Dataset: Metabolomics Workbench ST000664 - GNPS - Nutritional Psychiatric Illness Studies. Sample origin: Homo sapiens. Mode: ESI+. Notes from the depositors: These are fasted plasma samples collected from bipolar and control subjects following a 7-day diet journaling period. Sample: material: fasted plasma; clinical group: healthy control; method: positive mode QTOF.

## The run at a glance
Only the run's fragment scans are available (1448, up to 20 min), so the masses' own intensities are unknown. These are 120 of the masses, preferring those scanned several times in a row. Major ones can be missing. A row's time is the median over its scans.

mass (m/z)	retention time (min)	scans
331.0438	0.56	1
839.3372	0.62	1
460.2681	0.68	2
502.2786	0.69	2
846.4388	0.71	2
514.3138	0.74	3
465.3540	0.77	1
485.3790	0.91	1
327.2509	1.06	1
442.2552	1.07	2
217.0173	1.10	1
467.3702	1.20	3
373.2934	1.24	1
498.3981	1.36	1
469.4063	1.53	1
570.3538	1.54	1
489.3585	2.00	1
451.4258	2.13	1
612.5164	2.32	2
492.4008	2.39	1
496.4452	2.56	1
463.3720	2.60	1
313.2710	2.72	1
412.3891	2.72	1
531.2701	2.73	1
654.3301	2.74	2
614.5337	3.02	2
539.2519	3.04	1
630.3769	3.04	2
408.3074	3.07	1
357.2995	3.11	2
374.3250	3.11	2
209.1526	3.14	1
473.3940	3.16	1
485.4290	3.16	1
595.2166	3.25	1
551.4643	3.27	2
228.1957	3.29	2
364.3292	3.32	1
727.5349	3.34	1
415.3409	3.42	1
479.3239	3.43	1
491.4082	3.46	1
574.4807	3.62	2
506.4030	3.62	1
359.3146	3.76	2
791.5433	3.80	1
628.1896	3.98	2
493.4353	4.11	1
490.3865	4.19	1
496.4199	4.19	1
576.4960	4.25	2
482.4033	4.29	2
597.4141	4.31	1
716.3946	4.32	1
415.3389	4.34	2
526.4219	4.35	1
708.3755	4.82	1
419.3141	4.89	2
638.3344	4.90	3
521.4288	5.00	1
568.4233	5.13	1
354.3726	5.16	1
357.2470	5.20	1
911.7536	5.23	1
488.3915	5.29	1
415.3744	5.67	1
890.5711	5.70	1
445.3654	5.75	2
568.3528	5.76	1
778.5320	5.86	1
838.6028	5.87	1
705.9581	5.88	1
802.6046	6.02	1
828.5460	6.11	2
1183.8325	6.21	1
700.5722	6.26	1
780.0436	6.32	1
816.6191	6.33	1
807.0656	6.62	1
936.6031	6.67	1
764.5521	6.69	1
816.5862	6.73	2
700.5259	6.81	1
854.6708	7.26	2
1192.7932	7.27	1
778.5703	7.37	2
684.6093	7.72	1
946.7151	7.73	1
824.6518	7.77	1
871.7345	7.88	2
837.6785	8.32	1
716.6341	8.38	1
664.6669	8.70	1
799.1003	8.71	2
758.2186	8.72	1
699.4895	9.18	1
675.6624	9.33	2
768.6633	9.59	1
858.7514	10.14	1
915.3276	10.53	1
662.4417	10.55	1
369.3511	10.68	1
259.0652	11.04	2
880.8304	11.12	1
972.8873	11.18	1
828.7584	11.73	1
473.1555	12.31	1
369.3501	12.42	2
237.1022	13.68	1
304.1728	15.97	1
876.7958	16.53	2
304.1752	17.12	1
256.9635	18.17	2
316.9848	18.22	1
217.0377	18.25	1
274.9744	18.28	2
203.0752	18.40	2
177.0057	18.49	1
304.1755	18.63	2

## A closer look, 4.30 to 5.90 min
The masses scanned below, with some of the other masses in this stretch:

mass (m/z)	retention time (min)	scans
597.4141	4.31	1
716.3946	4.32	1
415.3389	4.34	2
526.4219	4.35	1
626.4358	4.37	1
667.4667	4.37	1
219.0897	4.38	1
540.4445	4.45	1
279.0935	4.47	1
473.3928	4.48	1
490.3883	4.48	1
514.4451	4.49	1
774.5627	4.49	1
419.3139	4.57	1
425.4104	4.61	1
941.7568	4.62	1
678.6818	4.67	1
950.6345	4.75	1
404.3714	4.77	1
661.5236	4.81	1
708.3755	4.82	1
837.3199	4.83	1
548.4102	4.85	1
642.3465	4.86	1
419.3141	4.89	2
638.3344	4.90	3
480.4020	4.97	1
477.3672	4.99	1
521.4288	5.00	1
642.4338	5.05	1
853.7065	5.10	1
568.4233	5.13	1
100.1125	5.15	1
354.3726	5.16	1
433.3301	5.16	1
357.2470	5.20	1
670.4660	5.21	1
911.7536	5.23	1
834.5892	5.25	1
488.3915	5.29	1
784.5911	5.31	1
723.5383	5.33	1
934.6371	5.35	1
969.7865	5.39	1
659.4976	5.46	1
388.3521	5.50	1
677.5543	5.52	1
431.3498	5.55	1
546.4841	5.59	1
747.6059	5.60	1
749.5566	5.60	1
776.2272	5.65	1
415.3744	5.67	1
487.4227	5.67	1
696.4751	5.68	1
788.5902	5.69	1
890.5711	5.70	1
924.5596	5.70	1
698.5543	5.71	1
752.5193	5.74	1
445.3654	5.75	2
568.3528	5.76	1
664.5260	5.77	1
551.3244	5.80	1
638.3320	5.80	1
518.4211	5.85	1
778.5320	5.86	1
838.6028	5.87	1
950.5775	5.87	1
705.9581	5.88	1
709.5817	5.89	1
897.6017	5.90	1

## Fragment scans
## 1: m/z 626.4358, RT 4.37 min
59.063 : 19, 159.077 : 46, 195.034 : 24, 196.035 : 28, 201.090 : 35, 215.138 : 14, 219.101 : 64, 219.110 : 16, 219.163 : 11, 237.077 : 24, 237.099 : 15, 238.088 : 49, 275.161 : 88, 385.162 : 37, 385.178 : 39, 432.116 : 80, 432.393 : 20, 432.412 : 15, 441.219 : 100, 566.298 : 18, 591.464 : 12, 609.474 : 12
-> Tentative composition C38H60NO6+. A better scan would help confirm this.

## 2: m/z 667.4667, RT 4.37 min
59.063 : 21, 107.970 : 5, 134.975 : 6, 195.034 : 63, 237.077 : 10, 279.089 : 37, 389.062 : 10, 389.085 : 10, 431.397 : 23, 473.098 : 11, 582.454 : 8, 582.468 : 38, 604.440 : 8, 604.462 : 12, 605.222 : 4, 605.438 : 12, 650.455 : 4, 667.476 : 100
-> Tentative composition C40H63N2O6+. Another ion of the same compound would help confirm this. Confidence 0.65.

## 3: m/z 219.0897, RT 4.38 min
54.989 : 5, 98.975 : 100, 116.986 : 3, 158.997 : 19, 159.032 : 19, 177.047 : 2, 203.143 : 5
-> Reads as metal adduct ion. Confidence 0.71.

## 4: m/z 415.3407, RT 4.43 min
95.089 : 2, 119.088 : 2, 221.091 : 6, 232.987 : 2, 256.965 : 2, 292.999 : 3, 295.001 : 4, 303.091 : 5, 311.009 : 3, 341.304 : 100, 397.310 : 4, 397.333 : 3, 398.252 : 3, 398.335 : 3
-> Likely formula C24H46O5 ([M+H]+, ion C24H47O5+). A better scan would help confirm this. Confidence 0.79.

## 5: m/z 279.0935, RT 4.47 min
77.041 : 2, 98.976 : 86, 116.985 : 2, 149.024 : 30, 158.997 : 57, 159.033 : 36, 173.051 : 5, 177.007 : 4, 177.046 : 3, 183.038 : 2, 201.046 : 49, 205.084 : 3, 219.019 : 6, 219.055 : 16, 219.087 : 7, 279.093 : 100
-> The ion is C18H16OP+. Some main peaks are unassigned, so the spectrum may be mixed.

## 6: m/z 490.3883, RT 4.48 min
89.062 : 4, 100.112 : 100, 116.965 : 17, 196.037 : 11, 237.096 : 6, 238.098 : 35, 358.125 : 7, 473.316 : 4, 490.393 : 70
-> Low-mass fragments fit 100.112 C6H14N+. Ranked ion formulas (unconfirmed): C27H56NO4S+, score 0.10.

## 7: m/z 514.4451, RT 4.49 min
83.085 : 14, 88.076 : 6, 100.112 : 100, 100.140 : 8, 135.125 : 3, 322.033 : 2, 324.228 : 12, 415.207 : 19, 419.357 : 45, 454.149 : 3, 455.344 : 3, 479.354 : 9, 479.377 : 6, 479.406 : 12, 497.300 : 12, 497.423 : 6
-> Low-mass fragments fit 100.112 C6H14N+, 88.076 C4H10NO+, 83.085 C6H11+.

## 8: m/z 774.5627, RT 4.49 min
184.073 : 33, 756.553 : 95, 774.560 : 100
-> Precursor loses H2O to 756.553. A weak lead: PS O-36:2, C42H80NO9P, [M+H]+. Confidence 0.64.

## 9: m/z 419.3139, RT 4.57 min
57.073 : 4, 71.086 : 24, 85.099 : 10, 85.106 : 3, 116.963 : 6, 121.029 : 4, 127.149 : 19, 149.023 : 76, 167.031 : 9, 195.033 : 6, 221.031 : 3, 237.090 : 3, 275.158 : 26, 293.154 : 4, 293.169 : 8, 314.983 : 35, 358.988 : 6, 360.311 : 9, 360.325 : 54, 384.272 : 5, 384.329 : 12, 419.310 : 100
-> Low-mass fragments fit 127.149 C9H19+, 71.086 C5H11+.

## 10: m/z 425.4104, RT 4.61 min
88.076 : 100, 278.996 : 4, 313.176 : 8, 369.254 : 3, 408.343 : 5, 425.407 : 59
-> Low-mass fragments fit 88.076 C4H10NO+. Ranked ion formulas (unconfirmed): C26H53N2O2+, score 0.18.

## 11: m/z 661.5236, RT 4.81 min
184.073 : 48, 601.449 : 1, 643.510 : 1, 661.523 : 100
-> Level 3: SM 31:1;O2 | C36H73N2O6P | [M+H]+.

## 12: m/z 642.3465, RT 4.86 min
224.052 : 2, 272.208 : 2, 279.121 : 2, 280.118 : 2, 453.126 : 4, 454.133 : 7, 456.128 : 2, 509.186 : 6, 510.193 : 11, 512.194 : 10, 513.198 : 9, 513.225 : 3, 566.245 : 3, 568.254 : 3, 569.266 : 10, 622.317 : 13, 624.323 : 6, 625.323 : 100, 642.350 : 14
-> Precursor loses NH3 to 625.323. Ranked ion formulas (unconfirmed): C36H47F3N3O4+, score 0.10.

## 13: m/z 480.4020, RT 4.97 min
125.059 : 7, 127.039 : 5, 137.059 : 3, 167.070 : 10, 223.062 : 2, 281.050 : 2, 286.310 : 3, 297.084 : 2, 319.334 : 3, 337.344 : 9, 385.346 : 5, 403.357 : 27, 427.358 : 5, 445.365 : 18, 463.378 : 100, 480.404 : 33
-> The ion is C29H54NO4+. Confidence 0.99.

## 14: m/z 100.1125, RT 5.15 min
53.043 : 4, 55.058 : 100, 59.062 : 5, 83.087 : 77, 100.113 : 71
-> Precursor loses NH3 to 83.087. The ion is C6H14N+.

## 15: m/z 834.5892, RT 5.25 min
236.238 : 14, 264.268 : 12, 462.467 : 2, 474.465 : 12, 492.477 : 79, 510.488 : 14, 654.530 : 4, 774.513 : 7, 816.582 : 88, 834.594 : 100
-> [M+H]+ of C44H83NO13. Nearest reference: Hex2Cer 32:1;O2; the fit is partial.

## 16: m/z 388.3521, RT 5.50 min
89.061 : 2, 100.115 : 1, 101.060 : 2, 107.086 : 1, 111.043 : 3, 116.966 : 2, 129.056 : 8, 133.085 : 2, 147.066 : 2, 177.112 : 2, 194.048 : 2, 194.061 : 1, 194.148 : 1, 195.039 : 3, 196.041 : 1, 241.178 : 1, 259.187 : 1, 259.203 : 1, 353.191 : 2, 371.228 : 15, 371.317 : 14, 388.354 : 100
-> Tentative composition C24H47NNaO+. Another ion of the same compound would help confirm this.

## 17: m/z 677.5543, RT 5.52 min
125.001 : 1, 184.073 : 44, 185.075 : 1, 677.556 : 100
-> sphingomyelin; SM 32:0;O2; C37H77N2O6P; [M+H]+.

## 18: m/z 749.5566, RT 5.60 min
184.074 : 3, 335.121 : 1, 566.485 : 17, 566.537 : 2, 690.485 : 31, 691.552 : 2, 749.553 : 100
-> Likely formula C41H79N2O6P ([M+Na]+, ion C41H79N2NaO6P+). Confidence 0.99. Likely class: Sphingolipids.

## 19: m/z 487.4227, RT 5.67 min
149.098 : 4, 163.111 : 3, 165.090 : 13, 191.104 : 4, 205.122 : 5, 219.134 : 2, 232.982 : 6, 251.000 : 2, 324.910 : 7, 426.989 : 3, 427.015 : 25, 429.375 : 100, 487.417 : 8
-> Ranked ion formulas (unconfirmed): C31H55N2O2+, score 0.26.

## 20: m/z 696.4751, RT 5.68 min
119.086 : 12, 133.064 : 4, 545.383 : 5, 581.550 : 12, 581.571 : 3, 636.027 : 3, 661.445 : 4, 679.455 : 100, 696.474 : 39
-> Precursor loses NH3 to 679.455. Low-mass fragments fit 119.086 C9H11+.

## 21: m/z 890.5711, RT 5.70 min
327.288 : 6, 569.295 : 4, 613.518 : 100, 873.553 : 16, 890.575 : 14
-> PI 37:4, C46H81O13P, [M+NH4]+; phosphatidylinositol by its class-specific fragments. Only the total of carbons and double bonds is known.

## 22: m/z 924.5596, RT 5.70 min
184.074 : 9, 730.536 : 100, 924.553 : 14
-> Tentative composition C47H84NNaO13P+. Another ion of the same compound would help confirm this. Confidence 0.54.

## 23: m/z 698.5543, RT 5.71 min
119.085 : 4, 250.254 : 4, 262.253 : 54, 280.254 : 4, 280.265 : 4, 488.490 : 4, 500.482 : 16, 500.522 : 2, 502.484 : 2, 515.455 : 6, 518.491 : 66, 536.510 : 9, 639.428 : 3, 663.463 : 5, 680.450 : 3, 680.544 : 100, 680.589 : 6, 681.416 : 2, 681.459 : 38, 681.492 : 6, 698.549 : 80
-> Precursor loses H2O to 680.544. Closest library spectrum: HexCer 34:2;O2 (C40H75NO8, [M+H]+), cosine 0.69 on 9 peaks; too weak to name it.

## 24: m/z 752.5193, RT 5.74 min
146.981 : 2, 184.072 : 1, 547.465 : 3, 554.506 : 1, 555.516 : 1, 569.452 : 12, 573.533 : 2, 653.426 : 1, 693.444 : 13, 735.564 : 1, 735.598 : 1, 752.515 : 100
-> Likely formula C40H76NO8P ([M+Na]+, ion C40H76NNaO8P+). Confidence 0.97. Likely class: Glycerophospholipids.

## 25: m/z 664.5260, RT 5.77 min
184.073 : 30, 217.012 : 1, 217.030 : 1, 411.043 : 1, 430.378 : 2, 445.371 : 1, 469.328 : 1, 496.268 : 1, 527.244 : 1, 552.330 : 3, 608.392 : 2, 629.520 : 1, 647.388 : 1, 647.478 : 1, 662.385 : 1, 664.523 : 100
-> Lipid: PC O-28:0 (C36H74NO7P, [M+H]+).

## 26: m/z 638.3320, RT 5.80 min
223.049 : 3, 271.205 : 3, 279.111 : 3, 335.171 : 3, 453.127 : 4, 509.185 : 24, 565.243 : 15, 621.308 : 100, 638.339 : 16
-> Precursor loses NH3 to 621.308. Tentative composition C33H54NO7P2+. Confidence 0.59.
Ranked candidates for C33H50O7P2 [M+NH4]+:
39% CC(C)(C)c1ccc(OP2OCC3(CO2)COP(=O)(Oc2ccc(C(C)(C)C)cc2C(C)(C)C)OC3)c(C(C)(C)C)c1
61% something else

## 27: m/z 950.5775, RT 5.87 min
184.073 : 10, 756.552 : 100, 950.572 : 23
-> Tentative composition C49H86NNaO13P+. Another ion of the same compound would help confirm this. Confidence 0.71.

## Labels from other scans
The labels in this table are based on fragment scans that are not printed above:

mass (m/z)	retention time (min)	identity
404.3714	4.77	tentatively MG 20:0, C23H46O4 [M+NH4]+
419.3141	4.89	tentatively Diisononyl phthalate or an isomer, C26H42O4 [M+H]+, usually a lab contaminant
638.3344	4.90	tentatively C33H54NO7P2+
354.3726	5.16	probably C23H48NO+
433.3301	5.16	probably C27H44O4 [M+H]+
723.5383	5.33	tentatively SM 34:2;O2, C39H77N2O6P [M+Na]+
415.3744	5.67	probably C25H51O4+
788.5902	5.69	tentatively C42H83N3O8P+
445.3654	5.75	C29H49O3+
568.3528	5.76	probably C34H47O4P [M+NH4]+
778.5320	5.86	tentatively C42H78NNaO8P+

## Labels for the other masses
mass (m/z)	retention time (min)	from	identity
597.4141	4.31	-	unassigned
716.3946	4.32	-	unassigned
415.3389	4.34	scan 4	probably C24H46O5 [M+H]+
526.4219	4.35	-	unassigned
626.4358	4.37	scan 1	tentatively C38H60NO6+
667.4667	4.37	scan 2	tentatively C40H63N2O6+
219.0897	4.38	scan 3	probably a metal adduct ion
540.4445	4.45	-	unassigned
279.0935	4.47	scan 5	probably C18H16OP+ (the spectrum may be mixed)
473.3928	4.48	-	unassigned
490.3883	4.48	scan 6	unassigned
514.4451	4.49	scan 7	unassigned
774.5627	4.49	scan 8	tentatively PS O-36:2, C42H80NO9P [M+H]+
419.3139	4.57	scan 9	unassigned
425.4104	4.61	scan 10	unassigned
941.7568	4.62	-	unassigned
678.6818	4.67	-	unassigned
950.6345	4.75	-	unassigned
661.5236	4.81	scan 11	SM 31:1;O2, C36H73N2O6P [M+H]+
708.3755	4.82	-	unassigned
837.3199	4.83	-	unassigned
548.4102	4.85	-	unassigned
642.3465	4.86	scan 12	unassigned
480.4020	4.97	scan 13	C29H54NO4+
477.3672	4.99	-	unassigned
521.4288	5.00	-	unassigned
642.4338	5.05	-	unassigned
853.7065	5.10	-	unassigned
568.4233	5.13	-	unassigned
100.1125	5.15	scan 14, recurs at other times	probably C6H14N+ (perhaps background, or a peak's tail)
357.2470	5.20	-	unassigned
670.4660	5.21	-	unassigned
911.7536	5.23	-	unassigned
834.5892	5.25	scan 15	tentatively Hex2Cer 32:1;O2 or an isomer, C44H83NO13 [M+H]+
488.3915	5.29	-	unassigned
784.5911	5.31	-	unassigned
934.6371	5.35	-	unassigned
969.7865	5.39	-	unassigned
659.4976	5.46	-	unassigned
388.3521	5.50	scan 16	tentatively C24H47NNaO+
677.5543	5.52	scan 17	SM 32:0;O2, C37H77N2O6P [M+H]+
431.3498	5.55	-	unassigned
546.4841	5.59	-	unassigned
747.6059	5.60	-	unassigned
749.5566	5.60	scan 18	probably C41H79N2O6P [M+Na]+
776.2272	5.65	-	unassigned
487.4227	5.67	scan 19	unassigned
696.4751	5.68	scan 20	unassigned
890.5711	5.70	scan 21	PI 37:4, C46H81O13P [M+NH4]+
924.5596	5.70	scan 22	tentatively C47H84NNaO13P+
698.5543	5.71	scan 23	unassigned
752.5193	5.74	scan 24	probably C40H76NO8P [M+Na]+
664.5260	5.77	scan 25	PC O-28:0, C36H74NO7P [M+H]+
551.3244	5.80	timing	probably [M+H]+ of the molecule that gives 568.3528 (C34H47O4P)
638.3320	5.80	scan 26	tentatively C33H54NO7P2+
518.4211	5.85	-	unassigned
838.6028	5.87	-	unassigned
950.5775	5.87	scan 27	tentatively C49H86NNaO13P+
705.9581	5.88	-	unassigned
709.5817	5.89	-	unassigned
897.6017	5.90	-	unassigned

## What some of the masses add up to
- At 5.76 min, 2 masses probably come from one molecule, C34H47O4P: 568.3528 [M+NH4]+ and 551.3244 [M+H]+.